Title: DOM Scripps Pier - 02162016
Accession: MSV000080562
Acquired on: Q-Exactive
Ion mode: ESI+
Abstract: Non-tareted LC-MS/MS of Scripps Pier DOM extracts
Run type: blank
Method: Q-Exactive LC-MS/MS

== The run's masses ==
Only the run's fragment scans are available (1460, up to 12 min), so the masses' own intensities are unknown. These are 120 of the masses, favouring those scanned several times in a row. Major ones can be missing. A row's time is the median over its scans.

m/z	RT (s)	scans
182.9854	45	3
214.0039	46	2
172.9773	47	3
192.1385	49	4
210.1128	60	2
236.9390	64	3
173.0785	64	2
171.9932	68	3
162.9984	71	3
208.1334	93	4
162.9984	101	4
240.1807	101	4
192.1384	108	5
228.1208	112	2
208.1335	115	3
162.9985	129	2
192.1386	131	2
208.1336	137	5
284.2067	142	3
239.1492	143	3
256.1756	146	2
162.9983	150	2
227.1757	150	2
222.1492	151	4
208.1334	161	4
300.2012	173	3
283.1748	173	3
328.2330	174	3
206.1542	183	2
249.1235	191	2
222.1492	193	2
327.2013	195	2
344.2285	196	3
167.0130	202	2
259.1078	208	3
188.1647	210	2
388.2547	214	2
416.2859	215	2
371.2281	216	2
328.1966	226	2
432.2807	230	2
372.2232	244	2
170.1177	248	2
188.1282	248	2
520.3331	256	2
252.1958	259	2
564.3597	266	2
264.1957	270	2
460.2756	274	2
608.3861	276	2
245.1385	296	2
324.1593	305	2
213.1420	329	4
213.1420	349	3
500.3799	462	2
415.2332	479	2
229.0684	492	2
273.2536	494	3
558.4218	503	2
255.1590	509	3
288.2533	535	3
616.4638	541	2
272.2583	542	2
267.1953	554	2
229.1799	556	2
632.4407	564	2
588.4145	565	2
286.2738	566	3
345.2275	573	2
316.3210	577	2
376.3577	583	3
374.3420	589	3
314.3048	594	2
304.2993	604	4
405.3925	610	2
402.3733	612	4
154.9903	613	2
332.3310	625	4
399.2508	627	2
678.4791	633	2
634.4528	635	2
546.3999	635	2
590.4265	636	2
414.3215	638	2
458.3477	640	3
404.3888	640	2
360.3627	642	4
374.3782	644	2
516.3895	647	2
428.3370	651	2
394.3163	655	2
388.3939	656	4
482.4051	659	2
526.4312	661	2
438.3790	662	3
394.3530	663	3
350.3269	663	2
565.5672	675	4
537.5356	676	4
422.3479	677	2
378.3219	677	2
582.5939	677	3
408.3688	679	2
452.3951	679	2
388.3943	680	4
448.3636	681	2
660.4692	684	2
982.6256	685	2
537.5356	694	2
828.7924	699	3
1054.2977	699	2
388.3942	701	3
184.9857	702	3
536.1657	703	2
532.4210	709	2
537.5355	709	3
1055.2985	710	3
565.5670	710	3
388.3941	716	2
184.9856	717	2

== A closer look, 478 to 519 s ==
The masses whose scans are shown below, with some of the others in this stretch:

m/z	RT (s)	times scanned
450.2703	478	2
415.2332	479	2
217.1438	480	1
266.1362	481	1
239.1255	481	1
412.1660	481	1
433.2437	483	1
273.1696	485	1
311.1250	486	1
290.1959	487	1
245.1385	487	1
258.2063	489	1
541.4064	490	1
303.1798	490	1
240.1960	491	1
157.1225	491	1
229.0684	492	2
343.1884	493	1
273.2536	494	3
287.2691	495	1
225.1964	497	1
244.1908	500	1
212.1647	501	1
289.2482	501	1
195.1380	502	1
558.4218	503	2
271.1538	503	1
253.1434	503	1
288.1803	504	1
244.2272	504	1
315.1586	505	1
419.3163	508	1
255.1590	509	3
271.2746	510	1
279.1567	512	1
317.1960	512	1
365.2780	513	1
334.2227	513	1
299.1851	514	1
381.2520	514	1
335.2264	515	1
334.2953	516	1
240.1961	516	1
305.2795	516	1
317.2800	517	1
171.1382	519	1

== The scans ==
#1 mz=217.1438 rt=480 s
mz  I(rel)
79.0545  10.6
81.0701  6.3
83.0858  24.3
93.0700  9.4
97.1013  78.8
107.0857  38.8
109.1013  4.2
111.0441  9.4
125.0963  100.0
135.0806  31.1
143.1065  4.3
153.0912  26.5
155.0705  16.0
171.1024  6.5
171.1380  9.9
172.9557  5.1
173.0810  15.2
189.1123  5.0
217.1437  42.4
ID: Tentatively azelaic acid monoethyl ester, CCOC(=O)CCCCCCCC(=O)O or a related isomer (C11H20O4, [M+H]+). Confidence 0.51.
Assigned peaks:
m/z 217.1437 C11H21O4+ (precursor)
m/z 189.1123 C9H17O4+ (loss of C2H4)
m/z 173.0810 C8H13O4+ (loss of C3H8)
m/z 171.1380 C10H19O2+ (loss of CH2O2)
m/z 171.1024 C9H15O3+ (loss of C2H6O)
m/z 155.0705 C8H11O3+
m/z 153.0912 C9H13O2+
m/z 143.1065 C8H15O2+ (loss of C3H6O2)
m/z 135.0806 C9H11O+
m/z 125.0963 C8H13O+ (loss of C3H8O3)
m/z 111.0441 C6H7O2+
m/z 109.1013 C8H13+
m/z 107.0857 C8H11+
m/z 97.1013 C7H13+
m/z 93.0700 C7H9+
m/z 83.0858 C6H11+
m/z 81.0701 C6H9+
m/z 79.0545 C6H7+
Possible structures for C11H20O4 [M+H]+ (probability):
azelaic acid monoethyl ester, CCOC(=O)CCCCCCCC(=O)O, p=45%
Undecanedioic acid, O=C(O)CCCCCCCCCC(=O)O, p=3%
none of these, p=52%

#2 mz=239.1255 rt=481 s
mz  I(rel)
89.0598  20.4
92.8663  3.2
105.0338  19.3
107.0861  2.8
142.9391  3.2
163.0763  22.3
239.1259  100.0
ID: Appears at about the same time as scan 1, and together they fit one molecule, C11H20O4, as [M+H]+ there and [M+Na]+ here. The ion is then C11H20NaO4+.
Assigned peaks:
m/z 239.1259 C11H20NaO4+ (precursor)
m/z 107.0861 C8H11+
m/z 105.0338 C7H5O+
m/z 89.0598 C4H9O2+

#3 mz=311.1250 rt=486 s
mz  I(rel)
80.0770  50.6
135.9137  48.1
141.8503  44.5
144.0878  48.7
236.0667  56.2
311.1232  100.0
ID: Ion formula probably C14H24KO5+. This ion alone may not settle the call.

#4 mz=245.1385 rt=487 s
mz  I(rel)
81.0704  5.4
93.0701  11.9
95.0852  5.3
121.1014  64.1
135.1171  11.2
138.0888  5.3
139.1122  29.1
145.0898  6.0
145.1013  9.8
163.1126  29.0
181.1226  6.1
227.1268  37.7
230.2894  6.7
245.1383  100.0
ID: Likely formula C12H20O5 ([M+H]+, ion C12H21O5+). Confidence 0.88.
Assigned peaks:
m/z 245.1383 C12H21O5+ (precursor)
m/z 181.1226 C11H17O2+ (loss of CH2O2 + H2O)
m/z 163.1126 C11H15O+
m/z 145.1013 C11H13+
m/z 139.1122 C9H15O+
m/z 135.1171 C10H15+
m/z 121.1014 C9H13+
m/z 95.0852 C7H11+
m/z 93.0701 C7H9+
m/z 81.0704 C6H9+
Possible structures for C12H20O5 [M+H]+ (probability):
Pandangolide 1a, CC1CCCCCC(O)C(=O)C(O)CC(=O)O1, p=5%
6-[5-(carboxymethyl)oxolan-2-yl]hexanoic acid, O=C(O)CCCCCC1CCC(CC(=O)O)O1, p=5%
O=C(O)CCCCCCCC1OC(=O)CC1O, p=3%
none of these, p=87%

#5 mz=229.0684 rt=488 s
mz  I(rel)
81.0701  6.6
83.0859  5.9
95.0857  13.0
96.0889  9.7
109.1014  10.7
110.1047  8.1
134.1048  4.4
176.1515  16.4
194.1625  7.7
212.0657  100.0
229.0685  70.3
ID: Ion formula probably C14H13OS+. Confidence 0.65.
Assigned peaks:
m/z 229.0685 C14H13OS+ (precursor)
m/z 212.0657 C14H12S+•
m/z 81.0701 C6H9+

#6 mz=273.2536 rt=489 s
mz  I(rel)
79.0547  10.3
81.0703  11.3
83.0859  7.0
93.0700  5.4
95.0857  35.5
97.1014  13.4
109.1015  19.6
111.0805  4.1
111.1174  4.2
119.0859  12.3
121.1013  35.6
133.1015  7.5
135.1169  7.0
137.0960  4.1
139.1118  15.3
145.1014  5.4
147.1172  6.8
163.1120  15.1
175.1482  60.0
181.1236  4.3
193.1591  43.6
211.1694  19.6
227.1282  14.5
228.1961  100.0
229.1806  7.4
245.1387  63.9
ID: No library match. No confident formula. Losses from the precursor: C2H7N to 228.1961. Small ions: 109.1015 C8H13+, 97.1014 C7H13+, 95.0857 C7H11+, 83.0859 C6H11+.

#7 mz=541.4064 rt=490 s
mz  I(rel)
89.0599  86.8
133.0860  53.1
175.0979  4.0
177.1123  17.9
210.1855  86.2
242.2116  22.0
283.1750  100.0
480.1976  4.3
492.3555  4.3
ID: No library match. Ranked ion formulas (unconfirmed): C26H57N2O9+ 0.17. Small ions: 133.0860 C6H13O3+, 89.0599 C4H9O2+.

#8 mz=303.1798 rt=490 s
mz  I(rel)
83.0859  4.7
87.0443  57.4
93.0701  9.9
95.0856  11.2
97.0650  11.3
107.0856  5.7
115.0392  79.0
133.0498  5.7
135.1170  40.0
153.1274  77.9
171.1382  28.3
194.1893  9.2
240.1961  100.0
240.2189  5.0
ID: Likely formula C15H26O6 ([M+H]+, ion C15H27O6+). Confidence 0.76.
Assigned peaks:
m/z 171.1382 C10H19O2+
m/z 153.1274 C10H17O+
m/z 135.1170 C10H15+
m/z 133.0498 C5H9O4+
m/z 115.0392 C5H7O3+
m/z 107.0856 C8H11+
m/z 97.0650 C6H9O+
m/z 95.0856 C7H11+
m/z 93.0701 C7H9+
m/z 87.0443 C4H7O2+
m/z 83.0859 C6H11+

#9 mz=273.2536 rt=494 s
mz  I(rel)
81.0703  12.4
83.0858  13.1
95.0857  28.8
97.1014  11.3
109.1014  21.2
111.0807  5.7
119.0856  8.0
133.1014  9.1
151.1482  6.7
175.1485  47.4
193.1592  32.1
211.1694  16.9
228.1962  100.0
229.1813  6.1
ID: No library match. Ranked ion formulas (unconfirmed): C15H33N2O2+ 0.10. Losses from the precursor: C2H7N to 228.1962. Small ions: 151.1482 C11H19+, 109.1014 C8H13+, 97.1014 C7H13+, 95.0857 C7H11+, 83.0858 C6H11+.

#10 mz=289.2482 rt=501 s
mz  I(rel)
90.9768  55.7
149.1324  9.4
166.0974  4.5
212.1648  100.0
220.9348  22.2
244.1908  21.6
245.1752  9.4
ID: Ion formula probably C15H33N2O3+. Confidence 0.76.
Assigned peaks:
m/z 244.1908 C13H26NO3+ (loss of C2H7N)
m/z 212.1648 C12H22NO2+
m/z 149.1324 C11H17+

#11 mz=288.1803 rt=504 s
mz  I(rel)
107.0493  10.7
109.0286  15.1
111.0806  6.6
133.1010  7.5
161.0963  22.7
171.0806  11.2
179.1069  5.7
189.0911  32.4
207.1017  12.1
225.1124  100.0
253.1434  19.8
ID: Likely formula C14H22O5 ([M+NH4]+, ion C14H26NO5+). Confidence 0.97.
Assigned peaks:
m/z 253.1434 C14H21O4+ (loss of H2O + NH3)
m/z 225.1124 C12H17O4+
m/z 207.1017 C12H15O3+
m/z 189.0911 C12H13O2+
m/z 179.1069 C11H15O2+
m/z 171.0806 C12H11O+
m/z 161.0963 C11H13O+
m/z 133.1010 C10H13+
m/z 111.0806 C7H11O+
m/z 109.0286 C6H5O2+
m/z 107.0493 C7H7O+

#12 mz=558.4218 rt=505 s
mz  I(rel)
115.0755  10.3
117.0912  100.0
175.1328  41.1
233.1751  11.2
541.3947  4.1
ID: Tentatively PPG (9), CC(O)COC(C)COC(C)COC(C)COC(C)COC(C)COC(C)COC(C)COC(C)CO (C27H56O10, [M+NH4]+). Confidence 0.67.
Assigned peaks:
m/z 541.3947 C27H57O10+ (loss of NH3)
m/z 233.1751 C12H25O4+
m/z 175.1328 C9H19O3+
m/z 117.0912 C6H13O2+
m/z 115.0755 C6H11O2+
Possible structures for C27H56O10 [M+NH4]+ (probability):
PPG (9), CC(O)COC(C)COC(C)COC(C)COC(C)COC(C)COC(C)COC(C)COC(C)CO, p=67%
none of these, p=33%

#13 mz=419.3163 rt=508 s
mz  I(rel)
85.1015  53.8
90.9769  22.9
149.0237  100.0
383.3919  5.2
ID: Tentatively Diisononyl phthalate, CC(C)CCCCCCOC(=O)c1ccccc1C(=O)OCCCCCCC(C)C or a related isomer (C26H42O4, [M+H]+). Confidence 0.64.
Assigned peaks:
m/z 149.0237 C8H5O3+
m/z 85.1015 C6H13+

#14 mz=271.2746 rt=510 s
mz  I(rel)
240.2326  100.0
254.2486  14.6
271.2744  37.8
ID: Tentatively N-[3-(methylamino)propyl]dodecanamide, CCCCCCCCCCCC(=O)NCCCNC or a related isomer (C16H34N2O, [M+H]+). Confidence 0.67.
Assigned peaks:
m/z 271.2744 C16H35N2O+ (precursor)
m/z 254.2486 C16H32NO+ (loss of NH3)
m/z 240.2326 C15H30NO+ (loss of CH5N)

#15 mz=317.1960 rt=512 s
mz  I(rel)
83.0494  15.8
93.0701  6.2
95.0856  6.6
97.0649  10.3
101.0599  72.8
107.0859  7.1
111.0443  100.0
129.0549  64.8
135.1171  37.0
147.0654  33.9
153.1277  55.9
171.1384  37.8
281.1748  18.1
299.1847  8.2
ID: Likely formula C16H28O6 ([M+H]+, ion C16H29O6+). Confidence 0.97.
Assigned peaks:
m/z 299.1847 C16H27O5+ (loss of H2O)
m/z 281.1748 C16H25O4+ (loss of 2 H2O)
m/z 171.1384 C10H19O2+
m/z 153.1277 C10H17O+
m/z 147.0654 C6H11O4+
m/z 135.1171 C10H15+
m/z 129.0549 C6H9O3+
m/z 111.0443 C6H7O2+
m/z 107.0859 C8H11+
m/z 101.0599 C5H9O2+
m/z 97.0649 C6H9O+
m/z 95.0856 C7H11+
m/z 93.0701 C7H9+
m/z 83.0494 C5H7O+

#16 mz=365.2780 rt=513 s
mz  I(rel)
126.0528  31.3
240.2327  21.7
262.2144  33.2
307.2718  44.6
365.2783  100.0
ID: [M+Na]+ of C19H38N2O3: Lauramidopropyl betaine, CCCCCCCCCCCC(=O)NCCC[N+](C)(C)CC(=O)[O-], or an isomer much like it. Confidence 0.94.
Assigned peaks:
m/z 365.2783 C19H38N2NaO3+ (precursor)
m/z 307.2718 C17H36N2NaO+ (loss of C2H2O2)
m/z 262.2144 C15H29NNaO+
m/z 240.2327 C15H30NO+
m/z 126.0528 C4H9NNaO2+

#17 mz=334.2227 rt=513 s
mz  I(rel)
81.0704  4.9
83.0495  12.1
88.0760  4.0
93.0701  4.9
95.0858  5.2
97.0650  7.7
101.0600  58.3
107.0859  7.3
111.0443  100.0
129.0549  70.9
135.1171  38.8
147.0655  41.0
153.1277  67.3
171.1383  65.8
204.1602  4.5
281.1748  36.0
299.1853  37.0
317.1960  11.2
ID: Comes out with scan 15, and the two masses fit one molecule, C16H28O6, as [M+H]+ there and [M+NH4]+ here. So this ion is probably C16H32NO6+.
Assigned peaks:
m/z 317.1960 C16H29O6+ (loss of NH3)
m/z 299.1853 C16H27O5+ (loss of H2O + NH3)
m/z 281.1748 C16H25O4+ (loss of 2 H2O + NH3)
m/z 204.1602 C10H22NO3+
m/z 171.1383 C10H19O2+
m/z 153.1277 C10H17O+
m/z 147.0655 C6H11O4+
m/z 135.1171 C10H15+
m/z 129.0549 C6H9O3+
m/z 111.0443 C6H7O2+
m/z 107.0859 C8H11+
m/z 101.0600 C5H9O2+
m/z 97.0650 C6H9O+
m/z 95.0858 C7H11+
m/z 93.0701 C7H9+
m/z 83.0495 C5H7O+
m/z 81.0704 C6H9+
Possible structures for C16H28O6 [M+NH4]+ (probability):
O=C(O)CCCCCCCCCOC(=O)CCCCC(=O)O (in silico), p=17%
none of these, p=83%

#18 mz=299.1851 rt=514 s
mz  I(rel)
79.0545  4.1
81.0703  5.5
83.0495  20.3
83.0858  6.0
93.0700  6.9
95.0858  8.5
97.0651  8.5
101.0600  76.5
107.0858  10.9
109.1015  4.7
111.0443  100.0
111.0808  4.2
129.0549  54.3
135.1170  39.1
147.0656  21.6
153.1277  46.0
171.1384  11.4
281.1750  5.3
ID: Comes out with scan 15, and the two masses fit one molecule, C16H28O6, as [M+H]+ there and [M+H-H2O]+ here. So this ion is probably C16H27O5+.
Assigned peaks:
m/z 281.1750 C16H25O4+ (loss of H2O)
m/z 171.1384 C10H19O2+
m/z 153.1277 C10H17O+
m/z 147.0656 C6H11O4+
m/z 135.1170 C10H15+
m/z 129.0549 C6H9O3+
m/z 111.0808 C7H11O+
m/z 111.0443 C6H7O2+
m/z 109.1015 C8H13+
m/z 107.0858 C8H11+
m/z 101.0600 C5H9O2+
m/z 97.0651 C6H9O+
m/z 95.0858 C7H11+
m/z 93.0700 C7H9+
m/z 83.0858 C6H11+
m/z 83.0495 C5H7O+
m/z 81.0703 C6H9+
m/z 79.0545 C6H7+

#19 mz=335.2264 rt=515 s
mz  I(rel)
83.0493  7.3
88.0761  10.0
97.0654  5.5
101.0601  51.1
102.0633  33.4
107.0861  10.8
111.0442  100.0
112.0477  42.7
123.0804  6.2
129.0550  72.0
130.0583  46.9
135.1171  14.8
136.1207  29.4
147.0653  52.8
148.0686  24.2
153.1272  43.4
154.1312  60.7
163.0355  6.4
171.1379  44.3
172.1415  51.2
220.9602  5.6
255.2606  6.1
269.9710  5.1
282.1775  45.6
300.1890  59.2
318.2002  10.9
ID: Composition C16H32NO6+; not identified further. The selected precursor is its M+1 isotope peak.

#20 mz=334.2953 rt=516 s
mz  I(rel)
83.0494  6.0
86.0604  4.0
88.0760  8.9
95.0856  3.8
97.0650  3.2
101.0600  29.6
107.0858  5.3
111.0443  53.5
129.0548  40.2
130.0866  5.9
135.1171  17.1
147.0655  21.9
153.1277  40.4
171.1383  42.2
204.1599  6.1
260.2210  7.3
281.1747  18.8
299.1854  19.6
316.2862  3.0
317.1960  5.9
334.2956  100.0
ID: Ion formula probably C18H40NO4+. Confidence 0.72.
Assigned peaks:
m/z 334.2956 C18H40NO4+ (precursor)
m/z 316.2862 C18H38NO3+ (loss of H2O)
m/z 204.1599 C10H22NO3+
m/z 171.1383 C10H19O2+
m/z 153.1277 C10H17O+
m/z 147.0655 C6H11O4+
m/z 135.1171 C10H15+
m/z 130.0866 C6H12NO2+
m/z 129.0548 C6H9O3+
m/z 111.0443 C6H7O2+
m/z 107.0858 C8H11+
m/z 101.0600 C5H9O2+
m/z 97.0650 C6H9O+
m/z 95.0856 C7H11+
m/z 88.0760 C4H10NO+
m/z 86.0604 C4H8NO+
m/z 83.0494 C5H7O+

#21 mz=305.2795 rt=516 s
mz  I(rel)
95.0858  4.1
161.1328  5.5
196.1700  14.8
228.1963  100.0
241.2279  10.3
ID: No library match. Ranked ion formulas (unconfirmed): C16H37N2O3+ 0.54. The first would be C16H36N2O3 as [M+H]+. Assuming C16H37N2O3+: assigned ions: 241.2279 C14H29N2O+, 228.1963 C13H26NO2+, 161.1328 C12H17+, 95.0858 C7H11+.

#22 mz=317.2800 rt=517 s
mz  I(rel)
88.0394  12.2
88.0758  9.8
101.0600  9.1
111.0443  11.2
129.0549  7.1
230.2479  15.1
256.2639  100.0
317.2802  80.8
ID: Composition C17H37N2O3+; not identified further. Confidence 0.97.
Assigned peaks:
m/z 317.2802 C17H37N2O3+ (precursor)
m/z 256.2639 C16H34NO+ (loss of CH3NO2)
m/z 230.2479 C14H32NO+ (loss of C3H5NO2)
m/z 129.0549 C6H9O3+
m/z 111.0443 C6H7O2+
m/z 101.0600 C5H9O2+
m/z 88.0758 C4H10NO+
m/z 88.0394 C3H6NO2+
Possible structures for C17H36N2O3 [M+H]+ (probability):
CCCCCCCCCCCCN(CCO)CCOC(N)=O (in silico), p=11%
none of these, p=89%

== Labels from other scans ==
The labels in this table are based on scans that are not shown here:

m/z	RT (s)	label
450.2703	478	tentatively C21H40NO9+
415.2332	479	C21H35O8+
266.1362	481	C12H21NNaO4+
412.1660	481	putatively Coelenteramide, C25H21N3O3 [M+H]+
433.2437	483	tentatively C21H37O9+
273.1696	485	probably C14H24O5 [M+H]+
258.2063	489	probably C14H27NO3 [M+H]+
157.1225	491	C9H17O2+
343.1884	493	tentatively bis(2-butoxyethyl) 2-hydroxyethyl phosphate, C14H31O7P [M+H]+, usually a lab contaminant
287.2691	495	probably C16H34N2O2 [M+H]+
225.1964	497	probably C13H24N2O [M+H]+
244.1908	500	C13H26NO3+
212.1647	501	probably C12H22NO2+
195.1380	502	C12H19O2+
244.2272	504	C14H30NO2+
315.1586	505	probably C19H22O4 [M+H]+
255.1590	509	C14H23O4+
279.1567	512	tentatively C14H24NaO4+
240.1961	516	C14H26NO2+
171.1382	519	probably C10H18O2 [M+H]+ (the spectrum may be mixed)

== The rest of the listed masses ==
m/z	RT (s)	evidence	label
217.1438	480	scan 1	tentatively azelaic acid monoethyl ester or an isomer, C11H20O4 [M+H]+
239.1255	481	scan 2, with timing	probably [M+Na]+ of the molecule that gives 217.1438 (tentatively azelaic acid monoethyl ester or an isomer)
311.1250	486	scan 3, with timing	probably [M+K]+ of the molecule that gives 273.1696 (C14H24O5)
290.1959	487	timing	probably [M+NH4]+ of the molecule that gives 273.1696 (C14H24O5)
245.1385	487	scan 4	probably C12H20O5 [M+H]+
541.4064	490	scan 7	unassigned
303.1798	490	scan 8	probably C15H26O6 [M+H]+
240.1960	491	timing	probably [M+H-H2O]+ of the molecule that gives 258.2063 (C14H27NO3)
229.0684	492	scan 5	tentatively C14H13OS+
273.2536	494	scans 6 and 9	unassigned
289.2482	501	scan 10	tentatively C15H33N2O3+
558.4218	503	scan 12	tentatively PPG (9), C27H56O10 [M+NH4]+, usually a lab contaminant
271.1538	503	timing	probably [M+H]+ of the molecule that gives 288.1803 (C14H22O5)
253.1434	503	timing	probably [M+H-H2O]+ of the molecule that gives 288.1803 (C14H22O5)
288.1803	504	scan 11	probably C14H22O5 [M+NH4]+
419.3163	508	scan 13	tentatively Diisononyl phthalate or an isomer, C26H42O4 [M+H]+, usually a lab contaminant
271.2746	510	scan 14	tentatively N-[3-(methylamino)propyl]dodecanamide or an isomer, C16H34N2O [M+H]+, usually a lab contaminant
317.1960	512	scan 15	probably C16H28O6 [M+H]+
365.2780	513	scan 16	Lauramidopropyl betaine or an isomer, C19H38N2O3 [M+Na]+, usually a lab contaminant
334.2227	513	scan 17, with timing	probably [M+NH4]+ of the molecule that gives 317.1960 (C16H28O6)
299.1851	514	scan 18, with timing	probably [M+H-H2O]+ of the molecule that gives 317.1960 (C16H28O6)
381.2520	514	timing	probably [M+K]+ of the molecule that gives 365.2780 (Lauramidopropyl betaine or an isomer), usually a lab contaminant
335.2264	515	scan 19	perhaps an isotope peak of C16H32NO6+
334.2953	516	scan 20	tentatively C18H40NO4+
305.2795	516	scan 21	unassigned
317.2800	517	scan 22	C17H37N2O3+

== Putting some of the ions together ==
- At 480 s, 2 masses probably come from one molecule, tentatively azelaic acid monoethyl ester or an isomer (C11H20O4): 217.1438 [M+H]+ and 239.1255 [M+Na]+.
- At 485 s, 3 masses probably come from one molecule, C14H24O5: 273.1696 [M+H]+, 290.1959 [M+NH4]+ and 311.1250 [M+K]+.
- At 489 s, 2 masses probably come from one molecule, C14H27NO3: 258.2063 [M+H]+ and 240.1960 [M+H-H2O]+.
- At 504 s, 3 masses probably come from one molecule, C14H22O5: 288.1803 [M+NH4]+, 271.1538 [M+H]+ and 253.1434 [M+H-H2O]+.
- At 512 s, 3 masses probably come from one molecule, C16H28O6: 317.1960 [M+H]+, 334.2227 [M+NH4]+ and 299.1851 [M+H-H2O]+.
- At 513 s, 2 masses probably come from one molecule, Lauramidopropyl betaine or an isomer (C19H38N2O3), usually a lab contaminant: 365.2780 [M+Na]+ and 381.2520 [M+K]+.